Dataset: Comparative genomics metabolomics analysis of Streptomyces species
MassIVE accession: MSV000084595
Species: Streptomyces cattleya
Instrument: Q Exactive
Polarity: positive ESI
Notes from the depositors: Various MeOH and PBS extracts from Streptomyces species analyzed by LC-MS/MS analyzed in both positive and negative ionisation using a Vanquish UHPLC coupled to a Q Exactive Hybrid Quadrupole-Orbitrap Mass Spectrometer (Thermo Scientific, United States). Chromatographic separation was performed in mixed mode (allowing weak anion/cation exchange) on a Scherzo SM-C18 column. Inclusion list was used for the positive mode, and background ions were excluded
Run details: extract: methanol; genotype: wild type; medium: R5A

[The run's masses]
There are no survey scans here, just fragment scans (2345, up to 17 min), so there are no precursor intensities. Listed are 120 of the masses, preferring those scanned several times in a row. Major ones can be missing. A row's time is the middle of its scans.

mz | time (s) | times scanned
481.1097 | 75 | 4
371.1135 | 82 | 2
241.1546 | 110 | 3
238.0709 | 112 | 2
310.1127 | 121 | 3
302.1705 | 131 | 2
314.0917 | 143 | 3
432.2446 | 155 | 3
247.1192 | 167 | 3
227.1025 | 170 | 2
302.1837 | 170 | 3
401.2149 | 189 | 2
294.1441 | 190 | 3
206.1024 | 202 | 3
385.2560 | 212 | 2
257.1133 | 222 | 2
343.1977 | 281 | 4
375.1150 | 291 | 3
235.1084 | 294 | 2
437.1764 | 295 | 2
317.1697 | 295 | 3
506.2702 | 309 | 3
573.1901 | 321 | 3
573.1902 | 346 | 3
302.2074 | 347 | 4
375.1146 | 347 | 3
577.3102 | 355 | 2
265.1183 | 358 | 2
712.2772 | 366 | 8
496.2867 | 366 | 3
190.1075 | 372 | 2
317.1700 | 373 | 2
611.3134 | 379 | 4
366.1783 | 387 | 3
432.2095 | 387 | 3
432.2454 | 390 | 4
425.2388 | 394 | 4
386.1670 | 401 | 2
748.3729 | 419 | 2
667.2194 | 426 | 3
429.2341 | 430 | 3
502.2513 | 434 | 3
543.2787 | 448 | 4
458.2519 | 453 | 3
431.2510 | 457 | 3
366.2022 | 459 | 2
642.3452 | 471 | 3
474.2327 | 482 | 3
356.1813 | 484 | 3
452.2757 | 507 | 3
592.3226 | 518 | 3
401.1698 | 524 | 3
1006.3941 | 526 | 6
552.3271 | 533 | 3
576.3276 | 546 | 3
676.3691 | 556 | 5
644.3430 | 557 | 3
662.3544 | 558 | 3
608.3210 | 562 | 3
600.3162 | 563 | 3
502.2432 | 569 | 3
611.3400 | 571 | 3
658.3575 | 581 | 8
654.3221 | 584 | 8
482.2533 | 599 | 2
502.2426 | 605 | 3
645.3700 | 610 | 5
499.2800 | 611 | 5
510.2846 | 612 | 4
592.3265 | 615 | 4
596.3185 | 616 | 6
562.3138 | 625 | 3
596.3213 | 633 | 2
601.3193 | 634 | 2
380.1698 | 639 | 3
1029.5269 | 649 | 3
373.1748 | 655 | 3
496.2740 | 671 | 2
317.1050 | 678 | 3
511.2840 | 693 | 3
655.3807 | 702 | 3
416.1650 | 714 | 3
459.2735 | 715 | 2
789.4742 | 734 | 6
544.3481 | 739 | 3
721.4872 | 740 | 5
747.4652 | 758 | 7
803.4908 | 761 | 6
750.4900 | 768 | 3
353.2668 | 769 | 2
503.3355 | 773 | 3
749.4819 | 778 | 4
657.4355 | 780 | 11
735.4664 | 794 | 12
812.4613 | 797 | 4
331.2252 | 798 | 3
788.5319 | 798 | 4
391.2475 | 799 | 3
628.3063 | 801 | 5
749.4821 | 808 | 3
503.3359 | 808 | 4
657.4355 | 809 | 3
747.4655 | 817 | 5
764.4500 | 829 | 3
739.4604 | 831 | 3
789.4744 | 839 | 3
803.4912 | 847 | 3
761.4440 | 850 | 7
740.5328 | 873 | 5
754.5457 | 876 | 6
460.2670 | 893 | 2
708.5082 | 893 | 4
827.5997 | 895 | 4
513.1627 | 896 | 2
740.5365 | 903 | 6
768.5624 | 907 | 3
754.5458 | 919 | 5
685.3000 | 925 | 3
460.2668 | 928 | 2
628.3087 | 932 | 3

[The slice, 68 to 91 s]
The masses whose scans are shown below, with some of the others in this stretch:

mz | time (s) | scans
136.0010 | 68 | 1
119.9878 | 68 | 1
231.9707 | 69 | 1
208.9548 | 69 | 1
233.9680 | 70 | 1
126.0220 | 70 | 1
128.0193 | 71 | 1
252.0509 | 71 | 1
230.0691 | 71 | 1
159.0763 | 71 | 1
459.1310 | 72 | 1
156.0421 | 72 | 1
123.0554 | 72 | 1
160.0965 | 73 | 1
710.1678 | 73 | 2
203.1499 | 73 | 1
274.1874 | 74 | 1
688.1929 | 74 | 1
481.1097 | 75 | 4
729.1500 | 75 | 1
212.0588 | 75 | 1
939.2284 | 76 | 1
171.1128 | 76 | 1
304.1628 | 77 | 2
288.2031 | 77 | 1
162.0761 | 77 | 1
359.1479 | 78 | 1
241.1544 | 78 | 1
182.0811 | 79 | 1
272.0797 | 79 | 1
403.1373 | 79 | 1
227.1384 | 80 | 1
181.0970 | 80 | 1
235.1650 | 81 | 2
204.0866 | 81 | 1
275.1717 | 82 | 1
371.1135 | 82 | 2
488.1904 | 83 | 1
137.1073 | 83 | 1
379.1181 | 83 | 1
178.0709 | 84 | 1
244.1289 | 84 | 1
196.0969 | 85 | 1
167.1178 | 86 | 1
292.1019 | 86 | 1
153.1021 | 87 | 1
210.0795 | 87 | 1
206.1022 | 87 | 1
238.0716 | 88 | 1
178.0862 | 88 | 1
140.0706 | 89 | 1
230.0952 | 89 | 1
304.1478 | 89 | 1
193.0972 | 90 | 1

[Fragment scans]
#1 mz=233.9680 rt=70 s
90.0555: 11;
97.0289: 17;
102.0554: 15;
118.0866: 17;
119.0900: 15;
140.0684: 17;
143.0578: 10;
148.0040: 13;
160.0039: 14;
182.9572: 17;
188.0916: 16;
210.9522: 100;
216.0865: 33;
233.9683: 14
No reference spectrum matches. No confident formula.

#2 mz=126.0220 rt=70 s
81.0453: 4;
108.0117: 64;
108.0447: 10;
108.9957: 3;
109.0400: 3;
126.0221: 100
The ion is C2H8NO3S+. Likely class: Organic sulfonic acids and derivatives. Possibly formed in the source.
Annotated peaks: 126.0221 C2H8NO3S+ (precursor); 108.9957 C2H5O3S+; 108.0117 C2H6NO2S+

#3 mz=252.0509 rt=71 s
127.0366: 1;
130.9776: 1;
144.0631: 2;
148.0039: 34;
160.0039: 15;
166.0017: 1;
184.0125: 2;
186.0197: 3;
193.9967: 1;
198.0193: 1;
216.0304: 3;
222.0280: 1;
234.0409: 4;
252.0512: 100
Tentatively TES, O=S(=O)(O)CCNC(CO)(CO)CO (C6H15NO6S, [M+Na]+).
Annotated peaks: 252.0512 C6H15NNaO6S+ (precursor); 234.0409 C6H13NNaO5S+; 160.0039 C3H7NNaO3S+; 148.0039 C2H7NNaO3S+; 144.0631 C4H11NNaO3+; 130.9776 C2H4NaO3S+
Candidates for C6H15NO6S [M+Na]+, with the chance of each: TES, O=S(=O)(O)CCNC(CO)(CO)CO (54%); O=S(=O)(O)CCNCC(O)C(O)CO (13%); O=S(=O)(O)CCNCC(O)(CO)CO (in silico) (4%); none of these (29%)

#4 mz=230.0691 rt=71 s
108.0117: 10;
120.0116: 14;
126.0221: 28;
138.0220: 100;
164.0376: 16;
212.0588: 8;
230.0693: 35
Neutral formula C6H15NO6S ([M+H]+); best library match TES, SMILES O=S(=O)(O)CCNC(CO)(CO)CO. Class: Organic acids and derivatives / Organic sulfonic acids and derivatives.
Annotated peaks: 230.0693 C6H16NO6S+ (precursor); 212.0588 C6H14NO5S+; 164.0376 C5H10NO3S+; 138.0220 C3H8NO3S+; 126.0221 C2H8NO3S+; 120.0116 C3H6NO2S+; 108.0117 C2H6NO2S+

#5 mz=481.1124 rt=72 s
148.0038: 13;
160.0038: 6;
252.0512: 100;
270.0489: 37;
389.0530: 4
Best ion formula, uncertain: C12H30N2NaO12S2+. Another ion of the same compound would help confirm this.

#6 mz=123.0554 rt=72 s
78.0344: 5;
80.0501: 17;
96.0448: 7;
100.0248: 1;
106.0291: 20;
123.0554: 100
The ion is C6H7N2O+.
Annotated peaks: 123.0554 C6H7N2O+ (precursor); 106.0291 C6H4NO+; 96.0448 C5H6NO+; 80.0501 C5H6N+; 78.0344 C5H4N+

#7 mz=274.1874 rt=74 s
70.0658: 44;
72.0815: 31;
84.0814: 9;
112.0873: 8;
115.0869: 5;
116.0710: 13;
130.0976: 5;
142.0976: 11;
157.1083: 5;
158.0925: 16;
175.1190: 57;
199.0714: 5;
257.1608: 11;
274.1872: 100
Likely formula C11H23N5O3 ([M+H]+, ion C11H24N5O3+). Likely class: Carboxylic acids and derivatives.
Annotated peaks: 274.1872 C11H24N5O3+ (precursor); 257.1608 C11H21N4O3+; 175.1190 C6H15N4O2+; 158.0925 C6H12N3O2+; 157.1083 C6H13N4O+; 142.0976 C6H12N3O+; 130.0976 C5H12N3O+; 116.0710 C5H10NO2+; 115.0869 C5H11N2O+; 112.0873 C5H10N3+; 84.0814 C5H10N+; 72.0815 C4H10N+; 70.0658 C4H8N+
Candidates for C11H23N5O3 [M+H]+, with the chance of each: Arg-Val, CC(C)C(NC(=O)C(N)CCCNC(=N)N)C(=O)O (6%); Valylarginine, CC(C)C(N)C(=O)NC(CCCNC(=N)N)C(=O)O (4%); none of these (90%)

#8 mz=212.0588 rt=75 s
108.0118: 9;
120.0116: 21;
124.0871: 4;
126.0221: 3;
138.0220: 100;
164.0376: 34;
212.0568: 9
Likely formula C6H13NO5S ([M+H]+, ion C6H14NO5S+).
Annotated peaks: 212.0568 C6H14NO5S+ (precursor); 164.0376 C5H10NO3S+; 138.0220 C3H8NO3S+; 120.0116 C3H6NO2S+; 108.0118 C2H6NO2S+
Candidates for C6H15NO6S [M+H-H2O]+, with the chance of each: TES, O=S(=O)(O)CCNC(CO)(CO)CO (19%); none of these (81%)

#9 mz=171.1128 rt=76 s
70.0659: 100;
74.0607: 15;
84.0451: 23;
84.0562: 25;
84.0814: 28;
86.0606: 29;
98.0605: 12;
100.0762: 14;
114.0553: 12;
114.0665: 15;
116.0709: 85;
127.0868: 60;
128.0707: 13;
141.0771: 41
The ion is C8H15N2O2+.
Annotated peaks: 128.0707 C6H10NO2+; 127.0868 C6H11N2O+; 116.0709 C5H10NO2+; 114.0553 C5H8NO2+; 100.0762 C5H10NO+; 98.0605 C5H8NO+; 86.0606 C4H8NO+; 84.0814 C5H10N+; 84.0451 C4H6NO+; 74.0607 C3H8NO+; 70.0659 C4H8N+

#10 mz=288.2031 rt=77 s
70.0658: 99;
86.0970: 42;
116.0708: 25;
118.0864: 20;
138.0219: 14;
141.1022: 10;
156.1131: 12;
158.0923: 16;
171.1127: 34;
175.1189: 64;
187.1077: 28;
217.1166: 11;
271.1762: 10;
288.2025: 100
Tentatively CCC(C)C(NC(=O)C(N)CCCN=C(N)N)C(=O)O or a related isomer (C12H25N5O3, [M+H]+). Likely class: Carboxylic acids and derivatives.
Annotated peaks: 288.2025 C12H26N5O3+ (precursor); 271.1762 C12H23N4O3+; 187.1077 C8H15N2O3+; 175.1189 C6H15N4O2+; 171.1127 C8H15N2O2+; 158.0923 C6H12N3O2+; 156.1131 C7H14N3O+; 141.1022 C7H13N2O+; 118.0864 C5H12NO2+; 116.0708 C5H10NO2+; 86.0970 C5H12N+; 70.0658 C4H8N+

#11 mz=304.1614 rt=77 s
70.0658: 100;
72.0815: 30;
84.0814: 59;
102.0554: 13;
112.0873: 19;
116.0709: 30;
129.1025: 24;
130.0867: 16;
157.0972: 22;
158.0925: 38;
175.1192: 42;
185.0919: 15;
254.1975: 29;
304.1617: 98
Likely formula C11H21N5O5 ([M+H]+, ion C11H22N5O5+).
Annotated peaks: 304.1617 C11H22N5O5+ (precursor); 185.0919 C8H13N2O3+; 175.1192 C6H15N4O2+; 158.0925 C6H12N3O2+; 157.0972 C7H13N2O2+; 130.0867 C6H12NO2+; 129.1025 C6H13N2O+; 116.0709 C5H10NO2+; 112.0873 C5H10N3+; 102.0554 C4H8NO2+; 84.0814 C5H10N+; 72.0815 C4H10N+; 70.0658 C4H8N+

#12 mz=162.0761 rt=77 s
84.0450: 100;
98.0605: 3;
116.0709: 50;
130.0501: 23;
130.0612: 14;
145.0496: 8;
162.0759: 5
[M+H]+ of Glutamic acid gamma methyl ester (C6H11NO4); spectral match. O(C)C(=O)CCC(N)C(=O)O.
Annotated peaks: 162.0759 C6H12NO4+ (precursor); 145.0496 C6H9O4+; 130.0501 C5H8NO3+; 116.0709 C5H10NO2+; 98.0605 C5H8NO+; 84.0450 C4H6NO+

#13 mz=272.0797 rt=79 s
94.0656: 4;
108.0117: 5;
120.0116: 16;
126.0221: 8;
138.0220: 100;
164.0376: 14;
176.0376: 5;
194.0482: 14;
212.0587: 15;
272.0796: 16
The ion is C8H18NO7S+. Likely class: Organic sulfonic acids and derivatives.
Annotated peaks: 272.0796 C8H18NO7S+ (precursor); 212.0587 C6H14NO5S+; 194.0482 C6H12NO4S+; 176.0376 C6H10NO3S+; 164.0376 C5H10NO3S+; 138.0220 C3H8NO3S+; 126.0221 C2H8NO3S+; 120.0116 C3H6NO2S+; 108.0117 C2H6NO2S+

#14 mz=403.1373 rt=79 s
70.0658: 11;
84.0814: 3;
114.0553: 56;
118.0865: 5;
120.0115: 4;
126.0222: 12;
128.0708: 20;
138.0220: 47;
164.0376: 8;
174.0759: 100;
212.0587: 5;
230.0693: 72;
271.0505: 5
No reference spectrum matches. No confident formula. Fragments with one fitting formula: 128.0708 C6H10NO2+, 114.0553 C5H8NO2+.

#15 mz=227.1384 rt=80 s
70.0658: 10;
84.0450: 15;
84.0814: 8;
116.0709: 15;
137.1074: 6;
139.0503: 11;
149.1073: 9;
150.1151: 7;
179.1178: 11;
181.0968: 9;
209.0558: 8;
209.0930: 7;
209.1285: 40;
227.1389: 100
Likely formula C11H18N2O3 ([M+H]+, ion C11H19N2O3+). A better scan would help confirm this.
Annotated peaks: 227.1389 C11H19N2O3+ (precursor); 209.1285 C11H17N2O2+; 181.0968 C9H13N2O2+; 179.1178 C10H15N2O+; 150.1151 C9H14N2+•; 149.1073 C9H13N2+; 139.0503 C6H7N2O2+; 137.1074 C8H13N2+; 116.0709 C5H10NO2+; 84.0814 C5H10N+; 84.0450 C4H6NO+; 70.0658 C4H8N+

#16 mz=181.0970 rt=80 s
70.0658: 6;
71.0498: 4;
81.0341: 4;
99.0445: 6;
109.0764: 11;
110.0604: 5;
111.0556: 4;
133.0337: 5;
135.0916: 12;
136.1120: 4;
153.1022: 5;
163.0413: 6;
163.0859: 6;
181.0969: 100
The ion is C9H13N2O2+.
Annotated peaks: 181.0969 C9H13N2O2+ (precursor); 153.1022 C8H13N2O+; 135.0916 C8H11N2+; 111.0556 C5H7N2O+; 110.0604 C6H8NO+; 109.0764 C6H9N2+; 99.0445 C5H7O2+; 81.0341 C5H5O+; 71.0498 C4H7O+; 70.0658 C4H8N+

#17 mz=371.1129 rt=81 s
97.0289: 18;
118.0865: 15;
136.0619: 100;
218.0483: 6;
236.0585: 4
[M+H]+ of C13H18N6O5S, probably s-adenosyl-l-cysteine, Nc1ncnc2c1ncn2C1OC(CSCC(N)C(=O)O)C(O)C1O. Likely class: 5'-deoxyribonucleosides.
Annotated peaks: 236.0585 C8H14NO5S+; 218.0483 C8H12NO4S+; 136.0619 C5H6N5+ protonated adenine; 118.0865 C5H12NO2+; 97.0289 C5H5O2+
Candidates for C13H18N6O5S [M+H]+, with the chance of each: s-adenosyl-l-cysteine, Nc1ncnc2c1ncn2C1OC(CSCC(N)C(=O)O)C(O)C1O (71%); none of these (29%)

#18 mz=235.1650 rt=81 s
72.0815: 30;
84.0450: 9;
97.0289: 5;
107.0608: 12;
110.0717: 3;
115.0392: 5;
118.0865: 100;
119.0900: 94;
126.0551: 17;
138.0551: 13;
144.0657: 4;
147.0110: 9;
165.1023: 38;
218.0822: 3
Best ion formula, uncertain: C10H23N2O4+.
Annotated peaks: 165.1023 C9H13N2O+; 126.0551 C6H8NO2+; 118.0865 C5H12NO2+; 115.0392 C5H7O3+; 107.0608 C6H7N2+; 97.0289 C5H5O2+; 84.0450 C4H6NO+; 72.0815 C4H10N+

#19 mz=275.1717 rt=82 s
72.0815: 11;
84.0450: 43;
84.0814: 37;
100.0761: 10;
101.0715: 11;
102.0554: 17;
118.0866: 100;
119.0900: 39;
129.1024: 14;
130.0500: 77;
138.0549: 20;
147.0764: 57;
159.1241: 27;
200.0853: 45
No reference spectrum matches. No confident formula. Fragments with one fitting formula: 159.1241 C6H15N4O+, 147.0764 C5H11N2O3+, 138.0549 C7H8NO2+, 130.0500 C5H8NO3+, 129.1024 C6H13N2O+, 118.0866 C5H12NO2+, 102.0554 C4H8NO2+, 101.0715 C4H9N2O+, 100.0761 C5H10NO+, 84.0814 C5H10N+, 84.0450 C4H6NO+.

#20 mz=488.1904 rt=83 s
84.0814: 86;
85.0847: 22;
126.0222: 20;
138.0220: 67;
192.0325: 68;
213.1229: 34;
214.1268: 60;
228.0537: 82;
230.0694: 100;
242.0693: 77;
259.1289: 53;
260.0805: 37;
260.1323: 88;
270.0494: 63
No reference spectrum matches. No confident formula. Fragments with one fitting formula: 84.0814 C5H10N+.

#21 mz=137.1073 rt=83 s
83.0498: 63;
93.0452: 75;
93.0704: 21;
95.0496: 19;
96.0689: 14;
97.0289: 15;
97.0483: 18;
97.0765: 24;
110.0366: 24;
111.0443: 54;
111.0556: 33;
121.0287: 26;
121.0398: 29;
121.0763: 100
Best ion formula, uncertain: C8H13N2+. Much of the strong signal is not assigned to this ion.

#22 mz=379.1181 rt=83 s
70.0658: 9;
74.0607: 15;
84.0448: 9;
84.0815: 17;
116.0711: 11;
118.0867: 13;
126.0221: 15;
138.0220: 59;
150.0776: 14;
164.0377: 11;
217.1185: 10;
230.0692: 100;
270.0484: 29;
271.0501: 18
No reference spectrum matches. Formula candidates: C15H19N6O4S+, score 0.26. Fragments with one fitting formula: 150.0776 C6H8N5+, 118.0867 C5H12NO2+, 116.0711 C5H10NO2+, 84.0448 C4H6NO+.

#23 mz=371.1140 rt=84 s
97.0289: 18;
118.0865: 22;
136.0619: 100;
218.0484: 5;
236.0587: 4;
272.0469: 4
Tentatively s-adenosyl-l-cysteine, Nc1ncnc2c1ncn2C1OC(CSCC(N)C(=O)O)C(O)C1O (C13H18N6O5S, [M+H]+). Likely class: 5'-deoxyribonucleosides.
Annotated peaks: 236.0587 C8H14NO5S+; 218.0484 C8H12NO4S+; 136.0619 C5H6N5+; 118.0865 C5H12NO2+; 97.0289 C5H5O2+
Candidates for C13H18N6O5S [M+H]+, with the chance of each: s-adenosyl-l-cysteine, Nc1ncnc2c1ncn2C1OC(CSCC(N)C(=O)O)C(O)C1O (69%); none of these (31%)

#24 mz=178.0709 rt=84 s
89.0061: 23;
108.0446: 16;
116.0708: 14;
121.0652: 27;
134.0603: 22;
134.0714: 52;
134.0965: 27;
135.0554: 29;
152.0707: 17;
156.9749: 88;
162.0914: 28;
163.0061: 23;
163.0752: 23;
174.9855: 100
Best ion formula, uncertain: C6H12NO5+. A better scan would help confirm this. Much of the strong signal is not assigned to this ion.

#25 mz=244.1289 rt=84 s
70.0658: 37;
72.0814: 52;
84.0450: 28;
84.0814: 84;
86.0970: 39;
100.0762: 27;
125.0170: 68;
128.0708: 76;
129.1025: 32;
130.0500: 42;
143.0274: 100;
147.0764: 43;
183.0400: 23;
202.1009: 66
Best ion formula, uncertain: C10H18N3O4+. Likely class: Carboxylic acids and derivatives.
Annotated peaks: 147.0764 C5H11N2O3+; 130.0500 C5H8NO3+; 129.1025 C6H13N2O+; 128.0708 C6H10NO2+; 100.0762 C5H10NO+; 86.0970 C5H12N+; 84.0814 C5H10N+; 84.0450 C4H6NO+; 72.0814 C4H10N+; 70.0658 C4H8N+

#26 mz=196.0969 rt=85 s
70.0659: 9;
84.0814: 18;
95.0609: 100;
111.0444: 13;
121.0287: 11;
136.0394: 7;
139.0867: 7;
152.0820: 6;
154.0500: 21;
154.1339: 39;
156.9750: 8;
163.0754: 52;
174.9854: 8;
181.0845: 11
Likely formula C10H13NO3 ([M+H]+, ion C10H14NO3+). Much of the strong signal is not assigned to this ion.

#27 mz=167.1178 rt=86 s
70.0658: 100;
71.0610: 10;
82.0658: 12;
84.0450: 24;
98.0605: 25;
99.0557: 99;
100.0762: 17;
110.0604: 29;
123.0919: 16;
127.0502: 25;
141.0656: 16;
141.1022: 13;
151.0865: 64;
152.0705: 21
The ion is C9H15N2O+.
Annotated peaks: 151.0865 C8H11N2O+; 141.1022 C7H13N2O+; 123.0919 C7H11N2+; 110.0604 C6H8NO+; 100.0762 C5H10NO+; 99.0557 C4H7N2O+; 98.0605 C5H8NO+; 84.0450 C4H6NO+; 82.0658 C5H8N+; 71.0610 C3H7N2+; 70.0658 C4H8N+

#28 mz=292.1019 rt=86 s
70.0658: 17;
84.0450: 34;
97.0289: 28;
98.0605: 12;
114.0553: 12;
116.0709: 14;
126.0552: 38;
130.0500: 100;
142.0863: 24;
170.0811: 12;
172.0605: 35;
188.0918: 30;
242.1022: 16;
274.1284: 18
Likely formula C11H17NO8 ([M+H]+, ion C11H18NO8+).
Annotated peaks: 188.0918 C8H14NO4+; 172.0605 C7H10NO4+; 170.0811 C8H12NO3+; 142.0863 C7H12NO2+; 130.0500 C5H8NO3+; 126.0552 C6H8NO2+; 116.0709 C5H10NO2+; 114.0553 C5H8NO2+; 98.0605 C5H8NO+; 97.0289 C5H5O2+; 84.0450 C4H6NO+; 70.0658 C4H8N+
Candidates for C11H17NO8 [M+H]+, with the chance of each: N-Fructosyl pyroglutamate, O=C(O)C1CCC(=O)N1CC1(O)OC(CO)C(O)C1O (11%); O=C(O)C1CCC(=O)N1C1OC(CO)C(O)C(O)C1O (in silico) (5%); O=C(O)C1CCC(=O)N1C1(CO)OC(CO)C(O)C1O (4%); none of these (80%)

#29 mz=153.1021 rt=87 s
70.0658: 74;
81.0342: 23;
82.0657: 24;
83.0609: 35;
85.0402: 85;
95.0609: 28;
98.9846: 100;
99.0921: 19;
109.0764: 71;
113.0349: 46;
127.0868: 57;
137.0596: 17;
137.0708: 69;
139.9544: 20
The ion is C8H13N2O+.
Annotated peaks: 137.0708 C7H9N2O+; 127.0868 C6H11N2O+; 109.0764 C6H9N2+; 99.0921 C5H11N2+; 95.0609 C5H7N2+; 85.0402 C3H5N2O+; 83.0609 C4H7N2+; 82.0657 C5H8N+; 81.0342 C5H5O+; 70.0658 C4H8N+

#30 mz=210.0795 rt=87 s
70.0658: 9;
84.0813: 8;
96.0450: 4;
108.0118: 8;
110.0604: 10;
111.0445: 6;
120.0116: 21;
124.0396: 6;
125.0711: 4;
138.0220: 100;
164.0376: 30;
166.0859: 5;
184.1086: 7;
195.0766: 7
Likely formula C7H15NO4S ([M+H]+, ion C7H16NO4S+).
Annotated peaks: 164.0376 C5H10NO3S+; 138.0220 C3H8NO3S+; 124.0396 C6H6NO2+; 120.0116 C3H6NO2S+; 111.0445 C6H7O2+; 110.0604 C6H8NO+; 108.0118 C2H6NO2S+; 96.0450 C5H6NO+; 84.0813 C5H10N+; 70.0658 C4H8N+

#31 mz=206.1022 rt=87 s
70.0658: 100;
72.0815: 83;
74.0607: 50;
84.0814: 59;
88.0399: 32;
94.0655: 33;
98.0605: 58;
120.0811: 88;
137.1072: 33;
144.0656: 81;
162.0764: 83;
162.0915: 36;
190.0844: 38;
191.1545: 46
The ion is C8H16NO5+.
Annotated peaks: 162.0764 C6H12NO4+; 144.0656 C6H10NO3+; 98.0605 C5H8NO+; 94.0655 C6H8N+; 88.0399 C3H6NO2+; 84.0814 C5H10N+; 74.0607 C3H8NO+; 72.0815 C4H10N+; 70.0658 C4H8N+
Candidates for C8H15NO5 [M+H]+, with the chance of each: CCC(NC(C(=O)O)C(C)O)C(=O)O (20%); uniflorine B, OC1CC(O)N2CC(O)C(O)C2C1O (4%); none of these (76%)

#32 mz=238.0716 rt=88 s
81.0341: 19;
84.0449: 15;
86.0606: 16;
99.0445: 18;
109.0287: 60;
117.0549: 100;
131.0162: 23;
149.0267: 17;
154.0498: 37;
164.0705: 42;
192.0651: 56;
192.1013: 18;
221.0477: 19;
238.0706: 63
Best ion formula, uncertain: C11H12NO5+. A better scan would help confirm this.
Annotated peaks: 238.0706 C11H12NO5+ (precursor); 192.0651 C10H10NO3+; 164.0705 C9H10NO2+; 154.0498 C7H8NO3+; 117.0549 C5H9O3+; 109.0287 C6H5O2+; 99.0445 C5H7O2+; 86.0606 C4H8NO+; 84.0449 C4H6NO+; 81.0341 C5H5O+
Candidates for C11H11NO5 [M+H]+, with the chance of each: O=C(CN1C(=O)CCC1C(=O)O)c1ccco1 (29%); none of these (71%)

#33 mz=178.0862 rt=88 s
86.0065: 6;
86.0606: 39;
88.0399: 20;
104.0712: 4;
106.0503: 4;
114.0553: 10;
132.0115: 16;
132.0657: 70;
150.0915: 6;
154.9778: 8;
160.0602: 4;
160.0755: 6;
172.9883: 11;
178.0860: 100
Best ion formula, uncertain: C10H12NO2+.

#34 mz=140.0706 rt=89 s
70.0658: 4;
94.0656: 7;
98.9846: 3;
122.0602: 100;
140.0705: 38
Likely formula C7H9NO2 ([M+H]+, ion C7H10NO2+).
Annotated peaks: 140.0705 C7H10NO2+ (precursor); 122.0602 C7H8NO+; 94.0656 C6H8N+
Candidates for C7H9NO2 [M+H]+, with the chance of each: deferiprone, Cc1c(O)c(=O)ccn1C (22%); none of these (78%)

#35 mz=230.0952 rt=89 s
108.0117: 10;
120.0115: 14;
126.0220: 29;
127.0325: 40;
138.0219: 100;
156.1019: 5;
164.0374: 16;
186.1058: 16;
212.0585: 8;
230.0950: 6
Best ion formula, uncertain: C9H16N3O2S+. A better scan would help confirm this.

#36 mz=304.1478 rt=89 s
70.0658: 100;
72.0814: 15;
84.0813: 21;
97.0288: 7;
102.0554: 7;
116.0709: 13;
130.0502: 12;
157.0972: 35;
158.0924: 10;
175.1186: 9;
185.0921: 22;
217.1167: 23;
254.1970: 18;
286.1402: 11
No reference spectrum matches. No confident formula. Fragments with one fitting formula: 116.0709 C5H10NO2+, 102.0554 C4H8NO2+, 97.0288 C5H5O2+, 84.0813 C5H10N+.

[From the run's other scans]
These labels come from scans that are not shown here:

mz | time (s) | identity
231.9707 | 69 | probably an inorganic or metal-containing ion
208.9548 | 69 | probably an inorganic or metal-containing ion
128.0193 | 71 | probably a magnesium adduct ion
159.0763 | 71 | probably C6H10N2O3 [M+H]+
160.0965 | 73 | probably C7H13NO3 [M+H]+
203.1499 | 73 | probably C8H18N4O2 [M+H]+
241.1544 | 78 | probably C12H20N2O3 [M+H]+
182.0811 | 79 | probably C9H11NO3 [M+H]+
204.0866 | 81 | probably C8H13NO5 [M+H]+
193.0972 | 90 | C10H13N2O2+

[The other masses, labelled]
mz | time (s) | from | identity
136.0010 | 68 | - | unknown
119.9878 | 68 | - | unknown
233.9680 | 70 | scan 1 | unknown
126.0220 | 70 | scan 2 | C2H8NO3S+
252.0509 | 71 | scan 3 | tentatively TES, C6H15NO6S [M+Na]+, usually a lab contaminant
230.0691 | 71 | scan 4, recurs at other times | putatively TES, C6H15NO6S [M+H]+, usually a lab contaminant (perhaps background, or a peak's tail)
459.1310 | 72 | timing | probably [2M+H]+ of the molecule that gives 252.0509 (tentatively TES), usually a lab contaminant
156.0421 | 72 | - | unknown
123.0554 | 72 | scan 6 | C6H7N2O+
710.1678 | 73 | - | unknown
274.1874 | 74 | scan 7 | probably C11H23N5O3 [M+H]+
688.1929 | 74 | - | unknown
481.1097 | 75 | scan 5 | tentatively C12H30N2NaO12S2+
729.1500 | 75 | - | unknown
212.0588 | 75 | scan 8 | probably C6H13NO5S [M+H]+
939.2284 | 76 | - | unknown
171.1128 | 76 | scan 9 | C8H15N2O2+
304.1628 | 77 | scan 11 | probably C11H21N5O5 [M+H]+
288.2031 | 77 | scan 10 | tentatively CCC(C)C(NC(=O)C(N)CCCN=C(N)N)C(=O)O or an isomer, C12H25N5O3 [M+H]+
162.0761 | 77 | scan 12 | putatively Glutamic acid gamma methyl ester, C6H11NO4 [M+H]+
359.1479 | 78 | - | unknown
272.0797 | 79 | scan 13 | C8H18NO7S+
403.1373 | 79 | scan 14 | unknown
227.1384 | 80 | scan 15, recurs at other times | probably C11H18N2O3 [M+H]+ (perhaps background, or a peak's tail)
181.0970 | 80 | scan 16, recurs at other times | C9H13N2O2+ (perhaps background, or a peak's tail)
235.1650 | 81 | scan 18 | tentatively C10H23N2O4+
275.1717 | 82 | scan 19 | unknown
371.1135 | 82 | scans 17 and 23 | likely s-adenosyl-l-cysteine, C13H18N6O5S [M+H]+
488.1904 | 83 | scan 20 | unknown
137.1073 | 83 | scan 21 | tentatively C8H13N2+ (the spectrum may be mixed)
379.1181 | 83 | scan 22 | unknown
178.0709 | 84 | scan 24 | tentatively C6H12NO5+ (the spectrum may be mixed)
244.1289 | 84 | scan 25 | tentatively C10H18N3O4+
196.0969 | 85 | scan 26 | probably C10H13NO3 [M+H]+ (the spectrum may be mixed)
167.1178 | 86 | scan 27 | C9H15N2O+
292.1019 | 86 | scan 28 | probably C11H17NO8 [M+H]+
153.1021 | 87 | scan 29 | C8H13N2O+
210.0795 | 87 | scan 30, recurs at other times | probably C7H15NO4S [M+H]+ (perhaps background, or a peak's tail)
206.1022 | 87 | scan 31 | C8H16NO5+
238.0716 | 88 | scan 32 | tentatively C11H12NO5+
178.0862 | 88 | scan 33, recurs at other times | tentatively C10H12NO2+ (perhaps background, or a peak's tail)
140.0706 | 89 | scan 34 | probably C7H9NO2 [M+H]+
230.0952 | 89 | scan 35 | tentatively C9H16N3O2S+
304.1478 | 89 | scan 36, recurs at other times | unknown (perhaps background, or a peak's tail)

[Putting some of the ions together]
- At 71 s, 2 masses probably come from one molecule, tentatively TES (C6H15NO6S), usually a lab contaminant: 252.0509 [M+Na]+ and 459.1310 [2M+H]+.